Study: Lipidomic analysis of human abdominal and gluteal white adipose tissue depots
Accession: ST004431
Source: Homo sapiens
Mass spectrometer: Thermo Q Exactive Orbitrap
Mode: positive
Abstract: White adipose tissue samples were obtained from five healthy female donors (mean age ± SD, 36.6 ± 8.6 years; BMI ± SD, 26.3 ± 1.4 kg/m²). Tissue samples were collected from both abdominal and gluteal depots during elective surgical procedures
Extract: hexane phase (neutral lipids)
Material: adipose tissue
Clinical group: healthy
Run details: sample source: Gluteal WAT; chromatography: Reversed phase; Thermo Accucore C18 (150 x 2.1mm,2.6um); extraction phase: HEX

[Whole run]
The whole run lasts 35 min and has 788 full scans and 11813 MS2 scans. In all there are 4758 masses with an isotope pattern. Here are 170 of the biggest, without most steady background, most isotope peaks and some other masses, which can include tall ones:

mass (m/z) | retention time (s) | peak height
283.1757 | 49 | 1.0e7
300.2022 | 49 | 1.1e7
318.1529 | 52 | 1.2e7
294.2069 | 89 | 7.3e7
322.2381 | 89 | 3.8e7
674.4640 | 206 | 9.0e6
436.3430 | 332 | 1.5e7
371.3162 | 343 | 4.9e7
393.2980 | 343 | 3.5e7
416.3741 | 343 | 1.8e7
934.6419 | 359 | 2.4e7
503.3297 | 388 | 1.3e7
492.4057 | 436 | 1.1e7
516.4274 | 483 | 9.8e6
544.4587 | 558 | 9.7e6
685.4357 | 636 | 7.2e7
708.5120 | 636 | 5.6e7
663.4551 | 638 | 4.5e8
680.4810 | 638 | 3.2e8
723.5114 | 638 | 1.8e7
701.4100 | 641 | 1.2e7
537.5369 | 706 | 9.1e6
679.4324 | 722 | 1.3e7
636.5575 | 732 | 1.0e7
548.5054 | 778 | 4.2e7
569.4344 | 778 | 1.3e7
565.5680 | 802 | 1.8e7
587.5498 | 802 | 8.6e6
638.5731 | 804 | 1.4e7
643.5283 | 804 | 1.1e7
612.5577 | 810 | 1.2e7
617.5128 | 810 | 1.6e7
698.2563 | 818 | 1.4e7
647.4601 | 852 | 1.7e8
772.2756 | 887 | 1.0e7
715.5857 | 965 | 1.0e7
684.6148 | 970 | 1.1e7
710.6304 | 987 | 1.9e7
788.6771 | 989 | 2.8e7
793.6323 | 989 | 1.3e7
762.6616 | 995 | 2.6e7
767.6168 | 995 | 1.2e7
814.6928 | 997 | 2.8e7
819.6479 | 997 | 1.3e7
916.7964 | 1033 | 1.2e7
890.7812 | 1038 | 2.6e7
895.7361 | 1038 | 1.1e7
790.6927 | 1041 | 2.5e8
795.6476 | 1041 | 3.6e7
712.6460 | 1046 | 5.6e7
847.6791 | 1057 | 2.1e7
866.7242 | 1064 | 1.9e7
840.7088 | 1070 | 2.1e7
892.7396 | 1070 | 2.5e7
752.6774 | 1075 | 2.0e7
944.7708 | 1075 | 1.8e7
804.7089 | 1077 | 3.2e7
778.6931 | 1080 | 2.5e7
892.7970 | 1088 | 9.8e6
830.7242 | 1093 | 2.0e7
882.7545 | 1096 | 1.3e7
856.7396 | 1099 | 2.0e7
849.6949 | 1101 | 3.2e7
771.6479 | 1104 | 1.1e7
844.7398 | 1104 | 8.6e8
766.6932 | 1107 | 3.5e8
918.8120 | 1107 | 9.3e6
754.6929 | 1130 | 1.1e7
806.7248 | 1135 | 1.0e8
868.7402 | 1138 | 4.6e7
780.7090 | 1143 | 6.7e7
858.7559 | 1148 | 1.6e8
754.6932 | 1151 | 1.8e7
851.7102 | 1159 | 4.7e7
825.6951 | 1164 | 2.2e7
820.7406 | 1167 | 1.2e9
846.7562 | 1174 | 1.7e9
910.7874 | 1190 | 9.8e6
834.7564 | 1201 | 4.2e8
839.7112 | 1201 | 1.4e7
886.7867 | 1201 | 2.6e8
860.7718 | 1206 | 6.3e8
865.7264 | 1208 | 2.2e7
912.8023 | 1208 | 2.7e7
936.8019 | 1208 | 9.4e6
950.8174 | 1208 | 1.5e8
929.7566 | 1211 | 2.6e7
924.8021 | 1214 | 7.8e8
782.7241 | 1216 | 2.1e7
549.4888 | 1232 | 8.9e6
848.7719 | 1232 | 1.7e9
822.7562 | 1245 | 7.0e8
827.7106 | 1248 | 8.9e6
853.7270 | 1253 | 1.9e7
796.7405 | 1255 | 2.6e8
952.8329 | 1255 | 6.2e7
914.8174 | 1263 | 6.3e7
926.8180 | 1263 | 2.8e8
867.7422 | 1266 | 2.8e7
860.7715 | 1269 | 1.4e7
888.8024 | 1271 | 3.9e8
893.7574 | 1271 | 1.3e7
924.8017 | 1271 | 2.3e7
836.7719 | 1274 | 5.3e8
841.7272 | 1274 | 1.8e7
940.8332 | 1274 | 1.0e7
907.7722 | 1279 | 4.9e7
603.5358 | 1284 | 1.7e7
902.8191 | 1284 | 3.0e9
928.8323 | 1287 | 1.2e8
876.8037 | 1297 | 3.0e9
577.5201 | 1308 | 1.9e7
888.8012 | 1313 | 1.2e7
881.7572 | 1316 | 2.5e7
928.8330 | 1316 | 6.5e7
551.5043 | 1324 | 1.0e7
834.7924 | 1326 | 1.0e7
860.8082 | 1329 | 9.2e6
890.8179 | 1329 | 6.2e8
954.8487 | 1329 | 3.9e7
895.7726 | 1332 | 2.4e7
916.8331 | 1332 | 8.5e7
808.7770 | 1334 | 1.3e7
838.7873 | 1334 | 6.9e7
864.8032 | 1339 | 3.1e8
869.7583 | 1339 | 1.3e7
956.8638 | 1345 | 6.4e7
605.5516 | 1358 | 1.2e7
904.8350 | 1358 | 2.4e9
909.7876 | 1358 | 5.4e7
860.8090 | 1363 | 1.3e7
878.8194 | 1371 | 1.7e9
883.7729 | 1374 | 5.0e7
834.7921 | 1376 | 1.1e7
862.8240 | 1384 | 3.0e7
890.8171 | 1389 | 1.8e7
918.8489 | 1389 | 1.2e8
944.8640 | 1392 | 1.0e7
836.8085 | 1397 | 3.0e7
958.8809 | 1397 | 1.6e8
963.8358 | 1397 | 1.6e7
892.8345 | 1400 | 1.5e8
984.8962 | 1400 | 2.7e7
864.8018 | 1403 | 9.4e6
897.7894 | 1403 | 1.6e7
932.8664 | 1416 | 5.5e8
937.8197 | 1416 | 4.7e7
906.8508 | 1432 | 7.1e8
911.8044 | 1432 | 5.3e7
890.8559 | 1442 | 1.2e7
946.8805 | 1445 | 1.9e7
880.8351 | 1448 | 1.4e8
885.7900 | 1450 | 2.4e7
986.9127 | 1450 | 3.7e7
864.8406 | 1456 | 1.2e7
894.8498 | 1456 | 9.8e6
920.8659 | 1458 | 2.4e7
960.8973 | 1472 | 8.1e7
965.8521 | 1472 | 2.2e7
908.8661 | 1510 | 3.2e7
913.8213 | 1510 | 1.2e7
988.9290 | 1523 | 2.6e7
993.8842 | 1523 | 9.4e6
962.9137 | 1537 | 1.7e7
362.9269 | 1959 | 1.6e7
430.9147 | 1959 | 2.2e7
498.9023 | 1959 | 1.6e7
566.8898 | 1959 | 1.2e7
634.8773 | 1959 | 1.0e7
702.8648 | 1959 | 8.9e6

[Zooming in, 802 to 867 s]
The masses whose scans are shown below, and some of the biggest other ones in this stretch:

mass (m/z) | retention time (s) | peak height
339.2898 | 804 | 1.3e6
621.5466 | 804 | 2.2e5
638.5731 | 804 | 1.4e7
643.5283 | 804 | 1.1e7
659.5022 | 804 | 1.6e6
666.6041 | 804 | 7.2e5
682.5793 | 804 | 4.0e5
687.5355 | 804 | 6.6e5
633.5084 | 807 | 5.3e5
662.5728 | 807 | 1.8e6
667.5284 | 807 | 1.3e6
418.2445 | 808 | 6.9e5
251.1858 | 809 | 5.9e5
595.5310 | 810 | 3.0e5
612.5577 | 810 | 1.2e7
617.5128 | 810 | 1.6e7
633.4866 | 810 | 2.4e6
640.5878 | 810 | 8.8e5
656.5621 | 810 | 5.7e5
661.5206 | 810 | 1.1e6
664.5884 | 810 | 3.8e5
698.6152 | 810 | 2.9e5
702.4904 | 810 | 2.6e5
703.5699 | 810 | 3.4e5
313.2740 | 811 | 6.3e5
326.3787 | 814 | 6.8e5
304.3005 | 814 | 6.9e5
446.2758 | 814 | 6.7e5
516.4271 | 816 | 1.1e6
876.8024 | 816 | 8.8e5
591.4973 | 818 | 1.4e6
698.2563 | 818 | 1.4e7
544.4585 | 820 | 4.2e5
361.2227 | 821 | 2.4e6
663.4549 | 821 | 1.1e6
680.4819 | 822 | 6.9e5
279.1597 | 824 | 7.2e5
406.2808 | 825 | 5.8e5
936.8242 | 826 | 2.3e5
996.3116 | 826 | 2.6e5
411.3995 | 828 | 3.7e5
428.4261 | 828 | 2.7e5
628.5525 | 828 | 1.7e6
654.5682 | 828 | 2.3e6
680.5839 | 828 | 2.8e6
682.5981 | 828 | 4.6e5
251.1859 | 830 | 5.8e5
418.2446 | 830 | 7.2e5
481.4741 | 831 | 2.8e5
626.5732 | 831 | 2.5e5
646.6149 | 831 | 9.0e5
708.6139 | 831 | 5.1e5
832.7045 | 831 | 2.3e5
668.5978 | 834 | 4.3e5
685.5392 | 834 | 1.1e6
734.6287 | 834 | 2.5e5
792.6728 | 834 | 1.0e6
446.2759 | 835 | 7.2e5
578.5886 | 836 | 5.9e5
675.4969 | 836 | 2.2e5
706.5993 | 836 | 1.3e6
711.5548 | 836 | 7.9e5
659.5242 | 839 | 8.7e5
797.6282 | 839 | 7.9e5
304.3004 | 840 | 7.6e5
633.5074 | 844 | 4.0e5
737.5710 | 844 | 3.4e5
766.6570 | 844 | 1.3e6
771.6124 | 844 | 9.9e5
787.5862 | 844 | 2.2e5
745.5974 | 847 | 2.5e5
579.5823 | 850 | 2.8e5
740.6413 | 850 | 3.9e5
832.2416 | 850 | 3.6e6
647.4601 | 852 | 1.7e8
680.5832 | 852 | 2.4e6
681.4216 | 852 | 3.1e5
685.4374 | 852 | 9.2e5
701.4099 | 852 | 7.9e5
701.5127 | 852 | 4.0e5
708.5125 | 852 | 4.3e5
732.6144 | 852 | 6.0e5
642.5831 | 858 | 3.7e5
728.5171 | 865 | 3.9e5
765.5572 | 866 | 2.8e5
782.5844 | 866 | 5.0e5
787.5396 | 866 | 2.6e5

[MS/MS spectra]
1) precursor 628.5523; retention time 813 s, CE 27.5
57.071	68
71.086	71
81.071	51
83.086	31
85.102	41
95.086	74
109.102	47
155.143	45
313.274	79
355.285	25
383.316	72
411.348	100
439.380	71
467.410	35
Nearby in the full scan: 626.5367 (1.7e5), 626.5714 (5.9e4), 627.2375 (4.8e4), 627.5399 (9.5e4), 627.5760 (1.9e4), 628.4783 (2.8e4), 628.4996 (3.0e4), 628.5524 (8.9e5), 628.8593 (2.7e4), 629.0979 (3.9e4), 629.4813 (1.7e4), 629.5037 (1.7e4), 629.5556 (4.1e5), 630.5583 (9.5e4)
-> Lipid: TG 34:0 (C37H70O6, [M+NH4]+). Sum composition; the individual chains are not resolved.
Fragment ions: 57.071: C4H9+; 71.086: C5H11+; 81.071: C6H9+; 83.086: C6H11+; 85.102: C6H13+; 95.086: C7H11+; 109.102: C8H13+; 155.143: C10H19O+; 313.274: C19H37O3+; 355.285: C21H39O4+; 411.348: C25H47O4+; 439.380: C27H51O4+

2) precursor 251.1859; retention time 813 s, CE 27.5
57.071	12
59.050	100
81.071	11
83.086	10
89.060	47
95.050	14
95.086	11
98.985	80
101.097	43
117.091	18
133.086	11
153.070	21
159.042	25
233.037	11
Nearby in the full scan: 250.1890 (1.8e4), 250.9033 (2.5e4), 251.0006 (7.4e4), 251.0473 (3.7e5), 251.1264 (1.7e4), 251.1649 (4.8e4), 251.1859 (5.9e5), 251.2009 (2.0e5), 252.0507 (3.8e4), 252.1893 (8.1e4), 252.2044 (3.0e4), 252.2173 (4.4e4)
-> Ion C12H27O5+, likely [M+H]+ of C12H26O5; structure open.
Fragment ions: 57.071: C4H9+; 59.050: C3H7O+; 81.071: C6H9+; 83.086: C6H11+; 89.060: C4H9O2+; 95.050: C6H7O+; 95.086: C7H11+; 101.097: C6H13O+; 117.091: C6H13O2+; 133.086: C6H13O3+

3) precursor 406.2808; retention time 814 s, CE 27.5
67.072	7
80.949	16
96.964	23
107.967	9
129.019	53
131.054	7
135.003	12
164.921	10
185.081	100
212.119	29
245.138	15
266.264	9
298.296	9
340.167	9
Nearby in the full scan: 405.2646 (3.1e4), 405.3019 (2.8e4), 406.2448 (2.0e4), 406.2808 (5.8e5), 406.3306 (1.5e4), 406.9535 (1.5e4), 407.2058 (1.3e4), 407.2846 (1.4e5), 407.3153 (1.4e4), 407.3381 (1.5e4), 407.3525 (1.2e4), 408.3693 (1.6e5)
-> Ion C20H40NO7+, likely [M+NH4]+ of C20H36O7; structure open.
Structure candidates for C20H36O7 [M+NH4]+, most likely first: 0.20 CCCCCCOC(=O)C(O)(CC(=O)OCCCC)CC(=O)OCCCC; 0.12 CCCCCCOC(=O)CC(O)(CC(=O)OCCCC)C(=O)OCCCC (in silico); 0.68 something else
Fragment ions: 129.019: C5H5O4+; 185.081: C9H13O4+

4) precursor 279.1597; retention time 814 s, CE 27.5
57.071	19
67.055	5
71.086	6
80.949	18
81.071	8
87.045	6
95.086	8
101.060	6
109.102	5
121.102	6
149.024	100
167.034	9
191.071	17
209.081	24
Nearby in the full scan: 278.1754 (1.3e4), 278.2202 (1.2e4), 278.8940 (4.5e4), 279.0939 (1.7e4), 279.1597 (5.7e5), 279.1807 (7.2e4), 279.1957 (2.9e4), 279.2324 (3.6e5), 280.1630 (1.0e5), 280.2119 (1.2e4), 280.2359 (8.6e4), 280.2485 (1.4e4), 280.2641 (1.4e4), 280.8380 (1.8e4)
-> Ion C16H23O4+, likely [M+H]+ of C16H22O4; structure open.
Structure candidates for C16H22O4 [M+H]+, most likely first: 0.06 2-O-pentan-2-yl 1-O-propyl benzene-1,2-dicarboxylate, CCCOC(=O)c1ccccc1C(=O)OC(C)CCC; 0.04 Dibutyl phthalate, CCCCOC(=O)c1ccccc1C(=O)OCCCC; 0.03 Diisobutyl phthalate, CC(C)COC(=O)c1ccccc1C(=O)OCC(C)C; 0.87 something else
Fragment ions: 57.071: C4H9+; 67.055: C5H7+; 71.086: C5H11+; 81.071: C6H9+; 87.045: C4H7O2+; 95.086: C7H11+; 101.060: C5H9O2+; 109.102: C8H13+; 149.024: C8H5O3+; 167.034: C8H7O4+; 191.071: C11H11O3+ (loss of C5H12O); 209.081: C11H13O4+ (loss of C5H10)

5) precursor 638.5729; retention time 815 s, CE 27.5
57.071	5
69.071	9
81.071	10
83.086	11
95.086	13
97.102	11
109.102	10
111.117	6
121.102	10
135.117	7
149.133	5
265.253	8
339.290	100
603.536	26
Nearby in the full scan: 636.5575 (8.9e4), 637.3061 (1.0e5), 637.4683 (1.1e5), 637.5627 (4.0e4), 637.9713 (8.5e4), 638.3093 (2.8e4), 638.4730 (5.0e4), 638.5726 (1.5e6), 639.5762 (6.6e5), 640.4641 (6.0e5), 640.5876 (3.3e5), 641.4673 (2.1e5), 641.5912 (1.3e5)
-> diacylglycerol; DG 18:1_18:1; C39H72O5; [M+NH4]+.
Fragment ions: 57.071: C4H9+; 69.071: C5H9+; 81.071: C6H9+; 83.086: C6H11+; 95.086: C7H11+; 97.102: C7H13+; 109.102: C8H13+; 111.117: C8H15+; 265.253: C18H33O+; 339.290: C21H39O3+; 603.536: C39H71O4+ (loss of H2O + NH3)

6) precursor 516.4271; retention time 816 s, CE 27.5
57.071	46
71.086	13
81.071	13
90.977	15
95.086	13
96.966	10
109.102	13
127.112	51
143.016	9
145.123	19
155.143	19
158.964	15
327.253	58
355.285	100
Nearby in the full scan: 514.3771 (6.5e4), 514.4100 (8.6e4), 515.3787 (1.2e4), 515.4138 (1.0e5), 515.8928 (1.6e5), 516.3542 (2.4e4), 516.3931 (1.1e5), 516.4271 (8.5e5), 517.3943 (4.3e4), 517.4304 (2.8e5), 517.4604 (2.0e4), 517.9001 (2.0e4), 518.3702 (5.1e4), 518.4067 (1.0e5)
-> Ion C29H58NO6+, likely [M+NH4]+ of C29H54O6; structure open. Class: Glycerolipids.
Fragment ions: 57.071: C4H9+; 71.086: C5H11+; 81.071: C6H9+; 95.086: C7H11+; 109.102: C8H13+; 127.112: C8H15O+; 145.123: C8H17O2+; 155.143: C10H19O+; 355.285: C21H39O4+

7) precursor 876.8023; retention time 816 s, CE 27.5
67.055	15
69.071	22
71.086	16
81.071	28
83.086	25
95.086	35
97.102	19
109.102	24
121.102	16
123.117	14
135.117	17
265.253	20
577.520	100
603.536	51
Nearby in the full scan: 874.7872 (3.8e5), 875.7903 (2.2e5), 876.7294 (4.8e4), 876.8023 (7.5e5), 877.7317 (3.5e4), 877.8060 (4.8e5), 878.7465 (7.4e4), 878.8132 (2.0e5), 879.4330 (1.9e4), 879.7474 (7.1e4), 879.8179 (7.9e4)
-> triacylglycerol; TG 52:2; C55H102O6; [M+NH4]+.
Fragment ions: 67.055: C5H7+; 69.071: C5H9+; 71.086: C5H11+; 81.071: C6H9+; 83.086: C6H11+; 95.086: C7H11+; 97.102: C7H13+; 109.102: C8H13+; 265.253: C18H33O+; 577.520: C37H69O4+; 603.536: C39H71O4+

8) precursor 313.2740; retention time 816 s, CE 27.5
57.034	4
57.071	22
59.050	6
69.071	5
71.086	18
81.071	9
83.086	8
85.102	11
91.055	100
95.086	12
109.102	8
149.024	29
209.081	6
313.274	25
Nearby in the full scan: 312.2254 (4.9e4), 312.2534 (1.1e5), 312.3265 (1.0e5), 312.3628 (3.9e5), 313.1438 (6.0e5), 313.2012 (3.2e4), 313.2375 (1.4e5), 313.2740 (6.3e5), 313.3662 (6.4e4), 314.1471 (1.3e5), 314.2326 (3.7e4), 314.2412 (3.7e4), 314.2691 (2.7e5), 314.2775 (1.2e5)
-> The ion is C19H37O3+. Possibly formed in the source.
Fragment ions: 57.034: C3H5O+; 57.071: C4H9+; 59.050: C3H7O+; 69.071: C5H9+; 71.086: C5H11+; 81.071: C6H9+; 83.086: C6H11+; 85.102: C6H13+; 91.055: C7H7+; 95.086: C7H11+; 109.102: C8H13+; 313.274: C19H37O3+ (precursor)

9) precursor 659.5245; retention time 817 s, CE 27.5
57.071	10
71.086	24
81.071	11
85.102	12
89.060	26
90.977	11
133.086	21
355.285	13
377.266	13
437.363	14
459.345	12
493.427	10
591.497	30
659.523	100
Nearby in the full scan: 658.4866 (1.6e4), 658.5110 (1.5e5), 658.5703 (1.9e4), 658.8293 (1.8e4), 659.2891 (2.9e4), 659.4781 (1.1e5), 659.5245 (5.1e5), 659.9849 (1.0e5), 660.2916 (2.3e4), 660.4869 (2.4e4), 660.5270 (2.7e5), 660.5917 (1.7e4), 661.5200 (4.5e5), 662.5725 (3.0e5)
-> Ion C39H72NaO6+, likely [M+Na]+ of C39H72O6; structure open. A better scan would help confirm this.
Fragment ions: 57.071: C4H9+; 71.086: C5H11+; 81.071: C6H9+; 85.102: C6H13+; 459.345: C27H48NaO4+; 591.497: C35H68NaO5+ (loss of C4H4O); 659.523: C39H72NaO6+ (precursor)

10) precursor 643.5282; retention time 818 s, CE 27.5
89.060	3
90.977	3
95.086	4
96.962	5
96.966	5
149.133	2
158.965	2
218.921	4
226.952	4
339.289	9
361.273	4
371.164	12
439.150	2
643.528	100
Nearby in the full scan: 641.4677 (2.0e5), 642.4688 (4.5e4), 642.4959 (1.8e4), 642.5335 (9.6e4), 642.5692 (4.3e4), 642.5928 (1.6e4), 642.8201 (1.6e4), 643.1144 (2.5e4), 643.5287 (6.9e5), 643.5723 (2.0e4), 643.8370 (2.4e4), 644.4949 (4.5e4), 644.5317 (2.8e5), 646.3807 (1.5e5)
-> Elutes with scan 5, and the two masses fit one molecule, C39H72O5, as [M+NH4]+ there and [M+Na]+ here. So this ion is probably C39H72NaO5+.

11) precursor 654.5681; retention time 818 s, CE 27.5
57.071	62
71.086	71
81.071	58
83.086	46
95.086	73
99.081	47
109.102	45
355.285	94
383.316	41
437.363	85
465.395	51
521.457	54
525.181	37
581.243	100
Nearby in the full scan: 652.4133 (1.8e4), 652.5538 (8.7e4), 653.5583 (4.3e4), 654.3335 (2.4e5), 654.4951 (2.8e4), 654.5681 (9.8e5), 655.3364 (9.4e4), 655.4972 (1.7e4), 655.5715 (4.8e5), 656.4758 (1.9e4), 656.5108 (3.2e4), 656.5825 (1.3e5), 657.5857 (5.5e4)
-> Lipid: TG 36:1 (C39H72O6, [M+NH4]+).
Fragment ions: 57.071: C4H9+; 71.086: C5H11+; 81.071: C6H9+; 83.086: C6H11+; 95.086: C7H11+; 99.081: C6H11O+; 109.102: C8H13+; 355.285: C21H39O4+; 383.316: C23H43O4+; 465.395: C29H53O4+; 521.457: C33H61O4+

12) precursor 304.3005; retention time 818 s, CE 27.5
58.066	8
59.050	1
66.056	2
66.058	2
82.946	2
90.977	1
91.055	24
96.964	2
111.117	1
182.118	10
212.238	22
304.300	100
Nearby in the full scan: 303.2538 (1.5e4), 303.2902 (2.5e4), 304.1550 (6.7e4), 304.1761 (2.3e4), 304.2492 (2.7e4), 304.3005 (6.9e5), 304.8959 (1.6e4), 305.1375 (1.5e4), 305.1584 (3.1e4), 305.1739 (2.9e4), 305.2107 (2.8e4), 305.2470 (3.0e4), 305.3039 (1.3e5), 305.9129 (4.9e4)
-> [M]+ of C21H38N: Benzododecinium, CCCCCCCCCCCC[N+](C)(C)Cc1ccccc1, or an isomer much like it.
Fragment ions: 58.066: C3H8N+; 91.055: C7H7+; 111.117: C8H15+; 212.238: C14H30N+ (loss of C7H8); 304.300: C21H38N+ (precursor)

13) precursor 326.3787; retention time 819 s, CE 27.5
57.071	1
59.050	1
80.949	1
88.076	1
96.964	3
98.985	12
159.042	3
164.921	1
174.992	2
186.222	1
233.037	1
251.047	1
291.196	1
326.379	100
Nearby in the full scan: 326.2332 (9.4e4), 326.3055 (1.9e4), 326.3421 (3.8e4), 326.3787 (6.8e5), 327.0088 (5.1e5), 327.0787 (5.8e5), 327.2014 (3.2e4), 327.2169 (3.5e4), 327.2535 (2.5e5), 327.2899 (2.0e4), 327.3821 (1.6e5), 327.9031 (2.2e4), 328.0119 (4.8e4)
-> Tentative composition C22H48N+.

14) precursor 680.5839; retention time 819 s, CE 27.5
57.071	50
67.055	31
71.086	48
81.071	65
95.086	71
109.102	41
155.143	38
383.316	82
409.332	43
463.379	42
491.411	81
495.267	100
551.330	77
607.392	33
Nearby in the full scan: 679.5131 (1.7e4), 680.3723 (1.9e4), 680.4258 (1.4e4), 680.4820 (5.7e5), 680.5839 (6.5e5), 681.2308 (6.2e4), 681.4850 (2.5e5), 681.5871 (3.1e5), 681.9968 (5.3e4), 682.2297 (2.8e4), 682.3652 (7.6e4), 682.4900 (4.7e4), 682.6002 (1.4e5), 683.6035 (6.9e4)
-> [M+NH4]+ of TG 38:2, C41H74O6 (rule-based lipid annotation).
Fragment ions: 57.071: C4H9+; 67.055: C5H7+; 71.086: C5H11+; 81.071: C6H9+; 95.086: C7H11+; 109.102: C8H13+; 155.143: C10H19O+; 383.316: C23H43O4+; 409.332: C25H45O4+; 463.379: C29H51O4+; 491.411: C31H55O4+

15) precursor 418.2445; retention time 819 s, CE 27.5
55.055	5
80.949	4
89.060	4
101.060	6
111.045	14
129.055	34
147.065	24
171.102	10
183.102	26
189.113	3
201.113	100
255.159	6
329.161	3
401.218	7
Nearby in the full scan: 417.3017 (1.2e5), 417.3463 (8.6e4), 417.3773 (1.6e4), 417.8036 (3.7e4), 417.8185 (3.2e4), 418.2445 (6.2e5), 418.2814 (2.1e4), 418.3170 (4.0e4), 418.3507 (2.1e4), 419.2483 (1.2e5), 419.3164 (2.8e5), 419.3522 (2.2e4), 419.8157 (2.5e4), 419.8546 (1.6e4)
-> The ion is C20H36NO8+.
Fragment ions: 55.055: C4H7+; 89.060: C4H9O2+; 101.060: C5H9O2+; 111.045: C6H7O2+; 129.055: C6H9O3+; 147.065: C6H11O4+; 171.102: C9H15O3+; 183.102: C10H15O3+; 201.113: C10H17O4+; 401.218: C20H33O8+ (loss of NH3)

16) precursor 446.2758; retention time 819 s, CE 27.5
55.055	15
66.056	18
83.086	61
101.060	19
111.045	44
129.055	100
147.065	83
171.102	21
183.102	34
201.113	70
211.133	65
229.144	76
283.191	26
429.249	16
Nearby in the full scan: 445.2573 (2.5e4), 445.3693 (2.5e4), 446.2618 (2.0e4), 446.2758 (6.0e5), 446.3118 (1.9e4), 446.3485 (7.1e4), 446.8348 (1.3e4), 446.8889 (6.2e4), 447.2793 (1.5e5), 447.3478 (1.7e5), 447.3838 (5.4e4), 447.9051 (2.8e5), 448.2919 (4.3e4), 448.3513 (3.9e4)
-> Ion C22H40NO8+, likely [M+NH4]+ of C22H36O8; structure open.
Structure candidates for C22H36O8 [M+NH4]+, most likely first: 0.09 O=C1CCCCC(=O)OCCCCOC(=O)CCCCC(=O)OCCCCCCO1 (in silico); 0.04 CC1(C)COC(=O)CCCCC(=O)OCC(C)(C)COC(=O)CCCCC(=O)OC1; 0.03 O=C1CCCCCCC(=O)OCCCCOC(=O)CCCCC(=O)OCCCCO1 (in silico); 0.84 something else
Fragment ions: 55.055: C4H7+; 83.086: C6H11+; 101.060: C5H9O2+; 111.045: C6H7O2+; 129.055: C6H9O3+; 147.065: C6H11O4+; 171.102: C9H15O3+; 183.102: C10H15O3+; 201.113: C10H17O4+; 211.133: C12H19O3+; 229.144: C12H21O4+; 429.249: C22H37O8+ (loss of NH3)

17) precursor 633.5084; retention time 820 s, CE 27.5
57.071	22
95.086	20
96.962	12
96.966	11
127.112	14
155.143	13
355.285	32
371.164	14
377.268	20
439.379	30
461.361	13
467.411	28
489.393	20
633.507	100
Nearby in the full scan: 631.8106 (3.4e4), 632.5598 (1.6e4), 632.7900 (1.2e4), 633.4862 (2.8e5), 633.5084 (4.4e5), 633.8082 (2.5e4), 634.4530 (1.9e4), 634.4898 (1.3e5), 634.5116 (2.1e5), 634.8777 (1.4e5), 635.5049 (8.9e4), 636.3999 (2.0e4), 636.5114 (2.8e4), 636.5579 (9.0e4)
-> Ion C37H70NaO6+, likely [M+Na]+ of C37H70O6; structure open.
Fragment ions: 57.071: C4H9+; 95.086: C7H11+; 127.112: C8H15O+; 155.143: C10H19O+; 377.268: C21H38NaO4+; 467.411: C29H55O4+; 489.393: C29H54NaO4+; 633.507: C37H70NaO6+ (precursor)

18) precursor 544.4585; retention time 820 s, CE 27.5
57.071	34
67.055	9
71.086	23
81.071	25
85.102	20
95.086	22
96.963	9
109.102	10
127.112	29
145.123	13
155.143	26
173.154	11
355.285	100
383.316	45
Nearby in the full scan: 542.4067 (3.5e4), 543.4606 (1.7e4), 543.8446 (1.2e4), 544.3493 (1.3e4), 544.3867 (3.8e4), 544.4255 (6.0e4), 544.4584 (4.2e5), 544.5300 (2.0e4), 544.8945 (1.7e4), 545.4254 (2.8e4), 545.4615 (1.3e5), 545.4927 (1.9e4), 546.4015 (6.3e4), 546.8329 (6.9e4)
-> Ion C31H62NO6+, likely [M+NH4]+ of C31H58O6; structure open.
Fragment ions: 57.071: C4H9+; 67.055: C5H7+; 71.086: C5H11+; 81.071: C6H9+; 85.102: C6H13+; 95.086: C7H11+; 109.102: C8H13+; 127.112: C8H15O+; 145.123: C8H17O2+; 155.143: C10H19O+; 173.154: C10H21O2+; 355.285: C21H39O4+; 383.316: C23H43O4+

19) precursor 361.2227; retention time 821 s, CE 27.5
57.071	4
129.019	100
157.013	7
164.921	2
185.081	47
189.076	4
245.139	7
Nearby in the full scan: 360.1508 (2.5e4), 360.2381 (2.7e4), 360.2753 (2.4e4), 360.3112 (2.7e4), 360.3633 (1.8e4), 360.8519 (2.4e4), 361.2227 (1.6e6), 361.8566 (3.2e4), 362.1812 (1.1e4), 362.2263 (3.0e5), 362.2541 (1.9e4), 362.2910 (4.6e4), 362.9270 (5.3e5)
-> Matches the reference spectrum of Tributyl citrate. Formula C18H32O7, ion [M+H]+, structure CCCCOC(=O)CC(O)(CC(=O)OCCCC)C(=O)OCCCC. Regioisomers cannot be ruled out by MS2.
Fragment ions: 57.071: C4H9+ (*CCCC); 129.019: C5H5O4+; 157.013: C6H5O5+; 185.081: C9H13O4+

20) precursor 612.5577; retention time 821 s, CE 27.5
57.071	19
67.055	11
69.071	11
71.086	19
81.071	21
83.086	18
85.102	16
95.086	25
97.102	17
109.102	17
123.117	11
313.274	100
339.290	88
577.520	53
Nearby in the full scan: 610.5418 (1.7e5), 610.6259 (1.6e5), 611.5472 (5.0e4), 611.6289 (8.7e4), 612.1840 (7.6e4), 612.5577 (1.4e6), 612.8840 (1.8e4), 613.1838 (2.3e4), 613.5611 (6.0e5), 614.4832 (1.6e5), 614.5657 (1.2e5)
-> DG 16:0_18:1, C37H70O5, [M+NH4]+; diacylglycerol by its class-specific fragments. Chain lengths come from the fragments; sn-positions and double-bond positions are open.
Fragment ions: 57.071: C4H9+; 67.055: C5H7+; 69.071: C5H9+; 71.086: C5H11+; 81.071: C6H9+; 83.086: C6H11+; 85.102: C6H13+; 95.086: C7H11+; 97.102: C7H13+; 109.102: C8H13+; 577.520: C37H69O4+ (loss of H2O + NH3)

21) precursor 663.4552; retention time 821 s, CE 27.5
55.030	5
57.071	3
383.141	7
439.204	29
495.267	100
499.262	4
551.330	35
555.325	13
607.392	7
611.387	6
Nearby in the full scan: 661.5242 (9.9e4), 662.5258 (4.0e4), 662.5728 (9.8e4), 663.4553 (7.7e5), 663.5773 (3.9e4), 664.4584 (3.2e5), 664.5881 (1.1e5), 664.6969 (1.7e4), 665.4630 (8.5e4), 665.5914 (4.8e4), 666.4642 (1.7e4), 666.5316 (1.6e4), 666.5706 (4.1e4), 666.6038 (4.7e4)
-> Level 2: Tris(2,4-di-tert-butylphenyl)phosphate | C42H63O4P | [M+H]+ | CC(C)(C)c1ccc(OP(=O)(Oc2ccc(C(C)(C)C)cc2C(C)(C)C)Oc2ccc(C(C)(C)C)cc2C(C)(C)C)c(C(C)(C)C)c1 No standard was run, so an isomer is possible.
Fragment ions: 383.141: C22H24O4P+; 439.204: C26H32O4P+; 495.267: C30H40O4P+; 551.330: C34H48O4P+; 607.392: C38H56O4P+ (loss of C4H8)

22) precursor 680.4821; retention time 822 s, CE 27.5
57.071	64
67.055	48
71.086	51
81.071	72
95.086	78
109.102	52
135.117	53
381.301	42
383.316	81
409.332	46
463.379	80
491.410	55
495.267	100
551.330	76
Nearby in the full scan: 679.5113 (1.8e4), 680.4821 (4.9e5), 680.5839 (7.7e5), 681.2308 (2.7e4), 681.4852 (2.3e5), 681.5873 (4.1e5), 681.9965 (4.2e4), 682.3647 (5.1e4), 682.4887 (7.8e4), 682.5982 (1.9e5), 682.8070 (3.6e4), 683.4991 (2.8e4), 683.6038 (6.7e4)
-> The ion is C42H67NO4P+. Another ion of the same compound would help confirm this.
Fragment ions: 57.071: C4H9+; 67.055: C5H7+; 71.086: C5H11+; 81.071: C6H9+; 95.086: C7H11+; 109.102: C8H13+; 495.267: C30H40O4P+; 551.330: C34H48O4P+

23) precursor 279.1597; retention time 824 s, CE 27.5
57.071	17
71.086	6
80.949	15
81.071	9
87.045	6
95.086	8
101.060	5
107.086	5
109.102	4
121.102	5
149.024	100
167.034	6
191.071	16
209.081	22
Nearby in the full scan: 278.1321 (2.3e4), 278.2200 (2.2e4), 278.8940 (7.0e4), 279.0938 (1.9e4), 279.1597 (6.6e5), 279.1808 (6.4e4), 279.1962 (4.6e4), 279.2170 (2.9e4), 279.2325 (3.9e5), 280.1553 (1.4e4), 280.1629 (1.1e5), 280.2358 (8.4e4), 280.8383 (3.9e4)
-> Ion C16H23O4+, likely [M+H]+ of C16H22O4; structure open.
Structure candidates for C16H22O4 [M+H]+, most likely first: 0.06 2-O-pentan-2-yl 1-O-propyl benzene-1,2-dicarboxylate, CCCOC(=O)c1ccccc1C(=O)OC(C)CCC; 0.04 Dibutyl phthalate, CCCCOC(=O)c1ccccc1C(=O)OCCCC; 0.03 Diisobutyl phthalate, CC(C)COC(=O)c1ccccc1C(=O)OCC(C)C; 0.87 something else
Fragment ions: 57.071: C4H9+; 71.086: C5H11+; 81.071: C6H9+; 87.045: C4H7O2+; 95.086: C7H11+; 101.060: C5H9O2+; 107.086: C8H11+; 109.102: C8H13+; 149.024: C8H5O3+; 167.034: C8H7O4+; 191.071: C11H11O3+ (loss of C5H12O); 209.081: C11H13O4+ (loss of C5H10)

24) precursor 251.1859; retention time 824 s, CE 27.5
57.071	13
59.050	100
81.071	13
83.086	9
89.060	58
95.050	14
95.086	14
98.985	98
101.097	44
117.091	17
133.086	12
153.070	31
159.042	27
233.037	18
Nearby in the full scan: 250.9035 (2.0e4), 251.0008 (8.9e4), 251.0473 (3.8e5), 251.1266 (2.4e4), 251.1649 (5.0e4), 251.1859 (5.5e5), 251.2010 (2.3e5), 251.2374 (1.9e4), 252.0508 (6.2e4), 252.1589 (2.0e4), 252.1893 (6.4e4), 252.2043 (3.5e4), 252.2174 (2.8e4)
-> Ion C12H27O5+, likely [M+H]+ of C12H26O5; structure open.
Fragment ions: 57.071: C4H9+; 59.050: C3H7O+; 81.071: C6H9+; 83.086: C6H11+; 89.060: C4H9O2+; 95.050: C6H7O+; 95.086: C7H11+; 101.097: C6H13O+; 117.091: C6H13O2+; 133.086: C6H13O3+

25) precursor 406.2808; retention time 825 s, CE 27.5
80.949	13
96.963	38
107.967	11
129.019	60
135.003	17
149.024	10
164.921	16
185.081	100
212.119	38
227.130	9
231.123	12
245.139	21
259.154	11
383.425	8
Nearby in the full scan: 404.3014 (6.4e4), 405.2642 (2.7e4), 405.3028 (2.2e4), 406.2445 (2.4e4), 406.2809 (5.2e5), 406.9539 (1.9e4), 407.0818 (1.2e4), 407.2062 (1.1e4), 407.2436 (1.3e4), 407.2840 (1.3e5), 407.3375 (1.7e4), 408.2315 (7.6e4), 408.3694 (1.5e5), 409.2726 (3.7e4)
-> Ion C20H40NO7+, likely [M+NH4]+ of C20H36O7; structure open. Class: Carboxylic acids and derivatives.
Structure candidates for C20H36O7 [M+NH4]+, most likely first: 0.20 CCCCCCOC(=O)C(O)(CC(=O)OCCCC)CC(=O)OCCCC; 0.12 CCCCCCOC(=O)CC(O)(CC(=O)OCCCC)C(=O)OCCCC (in silico); 0.68 something else
Fragment ions: 129.019: C5H5O4+; 149.024: C8H5O3+; 185.081: C9H13O4+; 231.123: C11H19O5+; 245.139: C12H21O5+; 259.154: C13H23O5+

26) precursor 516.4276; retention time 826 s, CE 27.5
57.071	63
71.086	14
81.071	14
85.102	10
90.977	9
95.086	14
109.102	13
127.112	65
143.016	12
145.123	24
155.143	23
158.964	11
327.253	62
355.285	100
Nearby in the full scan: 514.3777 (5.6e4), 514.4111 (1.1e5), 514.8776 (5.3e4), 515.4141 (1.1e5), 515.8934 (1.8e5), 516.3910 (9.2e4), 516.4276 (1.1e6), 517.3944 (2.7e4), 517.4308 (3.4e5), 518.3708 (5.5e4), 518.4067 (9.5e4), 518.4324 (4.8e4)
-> Ion C29H58NO6+, likely [M+NH4]+ of C29H54O6; structure open.
Fragment ions: 57.071: C4H9+; 71.086: C5H11+; 81.071: C6H9+; 85.102: C6H13+; 95.086: C7H11+; 109.102: C8H13+; 127.112: C8H15O+; 145.123: C8H17O2+; 155.143: C10H19O+; 327.253: C19H35O4+; 355.285: C21H39O4+

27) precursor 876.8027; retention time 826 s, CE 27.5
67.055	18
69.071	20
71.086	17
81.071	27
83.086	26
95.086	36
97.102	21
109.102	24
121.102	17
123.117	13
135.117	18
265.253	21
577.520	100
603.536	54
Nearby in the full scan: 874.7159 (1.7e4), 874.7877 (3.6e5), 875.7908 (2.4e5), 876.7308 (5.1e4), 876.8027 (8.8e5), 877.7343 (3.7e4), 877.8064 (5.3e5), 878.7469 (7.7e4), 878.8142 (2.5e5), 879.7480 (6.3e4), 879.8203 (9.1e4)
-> triacylglycerol; TG 52:2; C55H102O6; [M+NH4]+. Only the total of carbons and double bonds is known.
Fragment ions: 67.055: C5H7+; 69.071: C5H9+; 71.086: C5H11+; 81.071: C6H9+; 83.086: C6H11+; 95.086: C7H11+; 97.102: C7H13+; 109.102: C8H13+; 265.253: C18H33O+; 577.520: C37H69O4+; 603.536: C39H71O4+

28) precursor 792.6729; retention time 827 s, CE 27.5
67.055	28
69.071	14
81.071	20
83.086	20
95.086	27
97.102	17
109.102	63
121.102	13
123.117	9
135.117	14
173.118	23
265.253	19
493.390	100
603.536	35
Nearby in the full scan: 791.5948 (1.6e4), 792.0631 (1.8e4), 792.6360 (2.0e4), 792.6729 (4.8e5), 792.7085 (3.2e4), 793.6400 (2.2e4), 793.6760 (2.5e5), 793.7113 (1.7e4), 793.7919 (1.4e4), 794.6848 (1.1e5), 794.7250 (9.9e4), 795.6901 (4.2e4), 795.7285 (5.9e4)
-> Tentative composition C48H90NO7+.
Fragment ions: 67.055: C5H7+; 69.071: C5H9+; 81.071: C6H9+; 83.086: C6H11+; 95.086: C7H11+; 97.102: C7H13+; 109.102: C8H13+; 173.118: C9H17O3+; 265.253: C18H33O+; 493.390: C30H53O5+; 603.536: C39H71O4+

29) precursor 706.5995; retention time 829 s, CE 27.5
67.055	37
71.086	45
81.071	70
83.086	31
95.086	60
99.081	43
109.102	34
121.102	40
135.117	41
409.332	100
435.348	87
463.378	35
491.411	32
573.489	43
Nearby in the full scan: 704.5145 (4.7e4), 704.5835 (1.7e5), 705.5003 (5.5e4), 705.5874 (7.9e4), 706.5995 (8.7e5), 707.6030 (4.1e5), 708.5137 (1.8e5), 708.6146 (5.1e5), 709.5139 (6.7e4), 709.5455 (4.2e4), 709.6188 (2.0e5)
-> Lipid: TG 40:3 (C43H76O6, [M+NH4]+).
Fragment ions: 67.055: C5H7+; 71.086: C5H11+; 81.071: C6H9+; 83.086: C6H11+; 95.086: C7H11+; 99.081: C6H11O+; 109.102: C8H13+; 409.332: C25H45O4+; 435.348: C27H47O4+; 491.411: C31H55O4+; 573.489: C37H65O4+

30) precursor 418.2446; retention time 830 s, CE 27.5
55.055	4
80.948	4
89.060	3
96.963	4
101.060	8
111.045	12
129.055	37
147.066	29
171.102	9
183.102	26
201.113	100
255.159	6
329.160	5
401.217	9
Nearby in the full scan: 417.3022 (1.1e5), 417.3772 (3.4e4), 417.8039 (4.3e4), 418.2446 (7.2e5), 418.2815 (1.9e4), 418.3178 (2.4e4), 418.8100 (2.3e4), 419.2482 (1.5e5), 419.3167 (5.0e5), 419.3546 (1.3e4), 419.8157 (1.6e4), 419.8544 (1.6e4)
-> The ion is C20H36NO8+.
Fragment ions: 55.055: C4H7+; 101.060: C5H9O2+; 111.045: C6H7O2+; 129.055: C6H9O3+; 147.066: C6H11O4+; 171.102: C9H15O3+; 183.102: C10H15O3+; 201.113: C10H17O4+

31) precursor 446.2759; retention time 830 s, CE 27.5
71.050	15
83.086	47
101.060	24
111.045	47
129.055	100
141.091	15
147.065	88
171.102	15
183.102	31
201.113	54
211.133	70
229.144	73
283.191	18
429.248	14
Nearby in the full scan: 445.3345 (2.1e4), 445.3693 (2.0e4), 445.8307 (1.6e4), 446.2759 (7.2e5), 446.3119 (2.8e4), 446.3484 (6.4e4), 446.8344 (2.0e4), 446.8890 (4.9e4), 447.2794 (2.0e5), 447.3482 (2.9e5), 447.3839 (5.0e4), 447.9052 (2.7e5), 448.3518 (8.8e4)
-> Ion C22H40NO8+, likely [M+NH4]+ of C22H36O8; structure open.
Structure candidates for C22H36O8 [M+NH4]+, most likely first: 0.09 O=C1CCCCC(=O)OCCCCOC(=O)CCCCC(=O)OCCCCCCO1 (in silico); 0.04 CC1(C)COC(=O)CCCCC(=O)OCC(C)(C)COC(=O)CCCCC(=O)OC1; 0.03 O=C1CCCCCCC(=O)OCCCCOC(=O)CCCCC(=O)OCCCCO1 (in silico); 0.84 something else
Fragment ions: 71.050: C4H7O+; 83.086: C6H11+; 101.060: C5H9O2+; 111.045: C6H7O2+; 129.055: C6H9O3+; 141.091: C8H13O2+; 147.065: C6H11O4+; 171.102: C9H15O3+; 183.102: C10H15O3+; 201.113: C10H17O4+; 211.133: C12H19O3+; 229.144: C12H21O4+; 283.191: C16H27O4+

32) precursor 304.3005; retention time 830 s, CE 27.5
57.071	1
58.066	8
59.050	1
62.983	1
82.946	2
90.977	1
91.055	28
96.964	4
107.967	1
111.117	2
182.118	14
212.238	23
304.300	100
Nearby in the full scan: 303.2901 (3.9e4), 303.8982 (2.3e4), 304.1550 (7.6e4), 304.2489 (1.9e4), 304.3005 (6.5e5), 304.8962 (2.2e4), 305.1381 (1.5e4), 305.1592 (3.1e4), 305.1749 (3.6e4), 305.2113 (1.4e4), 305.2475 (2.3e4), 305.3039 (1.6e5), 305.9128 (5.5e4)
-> [M]+ of C21H38N: Benzododecinium, CCCCCCCCCCCC[N+](C)(C)Cc1ccccc1, or an isomer much like it.
Fragment ions: 58.066: C3H8N+; 91.055: C7H7+; 111.117: C8H15+; 212.238: C14H30N+ (loss of C7H8); 304.300: C21H38N+ (precursor)

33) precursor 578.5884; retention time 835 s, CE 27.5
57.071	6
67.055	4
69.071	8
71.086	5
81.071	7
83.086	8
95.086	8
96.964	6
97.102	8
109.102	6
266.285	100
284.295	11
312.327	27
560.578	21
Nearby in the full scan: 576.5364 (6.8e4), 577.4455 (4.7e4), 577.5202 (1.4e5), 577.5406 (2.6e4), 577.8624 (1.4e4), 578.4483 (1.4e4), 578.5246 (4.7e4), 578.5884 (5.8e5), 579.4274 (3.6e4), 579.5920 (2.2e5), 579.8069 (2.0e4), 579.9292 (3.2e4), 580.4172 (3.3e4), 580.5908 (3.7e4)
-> The ion is C38H76NO2+.
Fragment ions: 57.071: C4H9+; 69.071: C5H9+; 71.086: C5H11+; 81.071: C6H9+; 83.086: C6H11+; 95.086: C7H11+; 97.102: C7H13+; 109.102: C8H13+; 266.285: C18H36N+; 284.295: C18H38NO+; 312.327: C20H42NO+; 560.578: C38H74NO+ (loss of H2O)

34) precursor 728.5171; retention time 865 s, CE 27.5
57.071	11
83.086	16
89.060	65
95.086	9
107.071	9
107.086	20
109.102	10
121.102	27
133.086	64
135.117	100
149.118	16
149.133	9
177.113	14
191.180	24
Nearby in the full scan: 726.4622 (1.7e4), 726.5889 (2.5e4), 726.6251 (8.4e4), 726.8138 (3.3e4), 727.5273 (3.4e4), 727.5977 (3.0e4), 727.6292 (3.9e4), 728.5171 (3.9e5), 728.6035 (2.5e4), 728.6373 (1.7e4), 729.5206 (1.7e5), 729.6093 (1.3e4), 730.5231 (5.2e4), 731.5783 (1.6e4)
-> Tentative composition C36H74NO13+. The call may need more than this one scan.
Structure candidates for C36H70O13 [M+NH4]+, most likely first: 0.12 CCCCCCCCCC(=O)OCCOCCOCCOCCOCCOCCOCCOCCOCCOCCOC(=O)CCCCC; 0.08 CCCCC(CC)C(=O)OCCOCCOCCOCCOCCOCCOCCOCCOCCOCCOC(=O)C(CC)CCCC; 0.04 CCCCCCCC(=O)OCCOCCOCCOCCOCCOCCOCCOCCOCCOCCOC(=O)C(CC)CCCC; 0.76 something else
Fragment ions: 57.071: C4H9+; 83.086: C6H11+; 89.060: C4H9O2+; 95.086: C7H11+; 107.071: C4H11O3+; 107.086: C8H11+; 109.102: C8H13+; 133.086: C6H13O3+; 177.113: C8H17O4+; 191.180: C14H23+

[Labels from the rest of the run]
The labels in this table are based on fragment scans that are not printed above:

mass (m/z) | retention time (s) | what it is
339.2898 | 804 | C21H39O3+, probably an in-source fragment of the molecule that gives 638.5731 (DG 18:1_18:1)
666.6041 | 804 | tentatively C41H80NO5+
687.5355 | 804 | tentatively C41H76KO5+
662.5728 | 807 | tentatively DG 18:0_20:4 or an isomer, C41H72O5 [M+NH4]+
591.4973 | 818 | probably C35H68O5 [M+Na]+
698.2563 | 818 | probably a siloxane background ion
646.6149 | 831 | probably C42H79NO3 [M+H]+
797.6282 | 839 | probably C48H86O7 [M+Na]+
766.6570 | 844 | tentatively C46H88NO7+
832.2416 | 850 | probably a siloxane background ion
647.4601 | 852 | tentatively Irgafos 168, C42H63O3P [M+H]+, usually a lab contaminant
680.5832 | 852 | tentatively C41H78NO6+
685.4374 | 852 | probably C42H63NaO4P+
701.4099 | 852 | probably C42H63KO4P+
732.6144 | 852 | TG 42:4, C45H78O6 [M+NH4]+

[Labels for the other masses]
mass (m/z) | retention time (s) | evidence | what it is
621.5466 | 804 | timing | probably [M+H]+ of the molecule that gives 638.5731 (DG 18:1_18:1)
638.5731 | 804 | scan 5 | DG 18:1_18:1, C39H72O5 [M+NH4]+
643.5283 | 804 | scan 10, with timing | probably [M+Na]+ of the molecule that gives 638.5731 (DG 18:1_18:1)
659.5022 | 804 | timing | probably [M+K]+ of the molecule that gives 638.5731 (DG 18:1_18:1)
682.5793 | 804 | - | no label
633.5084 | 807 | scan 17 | probably C37H70O6 [M+Na]+
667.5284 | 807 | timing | probably [M+Na]+ of the molecule that gives 662.5728 (tentatively DG 18:0_20:4 or an isomer)
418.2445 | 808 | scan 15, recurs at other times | C20H36NO8+ (perhaps background, or a peak's tail)
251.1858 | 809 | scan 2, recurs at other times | probably C12H26O5 [M+H]+ (perhaps background, or a peak's tail)
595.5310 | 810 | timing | probably [M+H]+ of the molecule that gives 612.5577 (DG 16:0_18:1)
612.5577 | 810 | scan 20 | DG 16:0_18:1, C37H70O5 [M+NH4]+
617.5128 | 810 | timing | probably [M+Na]+ of the molecule that gives 612.5577 (DG 16:0_18:1)
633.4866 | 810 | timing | probably [M+K]+ of the molecule that gives 612.5577 (DG 16:0_18:1)
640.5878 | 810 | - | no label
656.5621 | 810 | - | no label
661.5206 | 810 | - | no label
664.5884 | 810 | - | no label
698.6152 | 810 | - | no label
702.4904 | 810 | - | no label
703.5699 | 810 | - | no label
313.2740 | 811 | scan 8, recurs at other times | C19H37O3+ (perhaps background, or a peak's tail)
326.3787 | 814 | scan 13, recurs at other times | tentatively C22H48N+ (perhaps background, or a peak's tail)
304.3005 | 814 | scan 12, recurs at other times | Benzododecinium or an isomer, C21H38N [M]+, usually a lab contaminant (perhaps background, or a peak's tail)
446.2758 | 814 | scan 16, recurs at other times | probably C22H36O8 [M+NH4]+ (perhaps background, or a peak's tail)
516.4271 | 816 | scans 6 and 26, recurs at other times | probably C29H54O6 [M+NH4]+ (perhaps background, or a peak's tail)
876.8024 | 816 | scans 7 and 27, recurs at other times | TG 52:2, C55H102O6 [M+NH4]+ (perhaps background, or a peak's tail)
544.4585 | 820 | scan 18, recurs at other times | probably C31H58O6 [M+NH4]+ (perhaps background, or a peak's tail)
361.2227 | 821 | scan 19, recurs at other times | putatively Tributyl citrate, C18H32O7 [M+H]+, usually a lab contaminant (perhaps background, or a peak's tail)
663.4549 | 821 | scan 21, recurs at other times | putatively Tris(2,4-di-tert-butylphenyl)phosphate, C42H63O4P [M+H]+, usually a lab contaminant (perhaps background, or a peak's tail)
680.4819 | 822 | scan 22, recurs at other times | probably C42H67NO4P+ (perhaps background, or a peak's tail)
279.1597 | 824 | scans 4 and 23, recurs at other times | probably C16H22O4 [M+H]+ (perhaps background, or a peak's tail)
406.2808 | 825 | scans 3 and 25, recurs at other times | probably C20H36O7 [M+NH4]+ (perhaps background, or a peak's tail)
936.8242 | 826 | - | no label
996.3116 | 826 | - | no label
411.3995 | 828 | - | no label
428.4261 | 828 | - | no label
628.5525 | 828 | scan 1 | TG 34:0, C37H70O6 [M+NH4]+
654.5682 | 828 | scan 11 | TG 36:1, C39H72O6 [M+NH4]+
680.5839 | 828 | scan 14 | TG 38:2, C41H74O6 [M+NH4]+
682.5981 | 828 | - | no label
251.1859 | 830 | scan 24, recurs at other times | probably C12H26O5 [M+H]+ (perhaps background, or a peak's tail)
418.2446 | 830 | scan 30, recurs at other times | C20H36NO8+ (perhaps background, or a peak's tail)
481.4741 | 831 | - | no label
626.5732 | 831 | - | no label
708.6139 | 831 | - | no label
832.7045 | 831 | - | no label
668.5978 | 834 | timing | probably [M+Na]+ of the molecule that gives 646.6149 (C42H79NO3)
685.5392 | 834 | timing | probably [M+Na]+ of the molecule that gives 680.5839 (TG 38:2)
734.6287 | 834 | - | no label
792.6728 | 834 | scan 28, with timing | probably [M+NH4]+ of the molecule that gives 797.6282 (C48H86O7)
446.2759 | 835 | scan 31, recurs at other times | probably C22H36O8 [M+NH4]+ (perhaps background, or a peak's tail)
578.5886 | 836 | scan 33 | C38H76NO2+
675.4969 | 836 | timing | probably [M+K]+ of the molecule that gives 659.5242 (C39H72O6)
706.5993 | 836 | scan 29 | TG 40:3, C43H76O6 [M+NH4]+
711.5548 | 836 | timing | probably [M+Na]+ of the molecule that gives 706.5993 (TG 40:3)
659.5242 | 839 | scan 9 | probably C39H72O6 [M+Na]+
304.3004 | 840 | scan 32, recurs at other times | Benzododecinium or an isomer, C21H38N [M]+, usually a lab contaminant (perhaps background, or a peak's tail)
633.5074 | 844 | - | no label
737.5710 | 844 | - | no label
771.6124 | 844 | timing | probably [M+Na]+ of the molecule that gives 766.6570 (tentatively C46H84O7)
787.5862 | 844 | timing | probably [M+K]+ of the molecule that gives 766.6570 (tentatively C46H84O7)
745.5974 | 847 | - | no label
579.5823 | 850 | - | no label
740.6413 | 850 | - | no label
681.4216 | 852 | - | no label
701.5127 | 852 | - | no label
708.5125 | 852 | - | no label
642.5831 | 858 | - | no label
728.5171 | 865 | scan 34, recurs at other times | tentatively C36H74NO13+ (perhaps background, or a peak's tail)
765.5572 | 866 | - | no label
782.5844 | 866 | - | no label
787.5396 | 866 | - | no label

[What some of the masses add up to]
- At 804 s, 5 masses probably come from one molecule, DG 18:1_18:1 (C39H72O5): 638.5731 [M+NH4]+, 621.5466 [M+H]+, 643.5283 [M+Na]+, 659.5022 [M+K]+ and 339.2898 fragment.
- At 807 s, 2 masses probably come from one molecule, tentatively DG 18:0_20:4 or an isomer (C41H72O5): 662.5728 [M+NH4]+ and 667.5284 [M+Na]+.
- At 810 s, 4 masses probably come from one molecule, DG 16:0_18:1 (C37H70O5): 612.5577 [M+NH4]+, 595.5310 [M+H]+, 617.5128 [M+Na]+ and 633.4866 [M+K]+.
- At 828 s, 2 masses probably come from one molecule, TG 38:2 (C41H74O6): 680.5839 [M+NH4]+ and 685.5392 [M+Na]+.
- At 831 s, 2 masses probably come from one molecule, C42H79NO3: 646.6149 [M+H]+ and 668.5978 [M+Na]+.
- At 836 s, 2 masses probably come from one molecule, TG 40:3 (C43H76O6): 706.5993 [M+NH4]+ and 711.5548 [M+Na]+.
- At 839 s, 2 masses probably come from one molecule, C39H72O6: 659.5242 [M+Na]+ and 675.4969 [M+K]+.
- At 839 s, 2 masses probably come from one molecule, C48H86O7: 797.6282 [M+Na]+ and 792.6728 [M+NH4]+.
- At 844 s, 3 masses probably come from one molecule, C46H84O7: 766.6570 [M+NH4]+, 771.6124 [M+Na]+ and 787.5862 [M+K]+.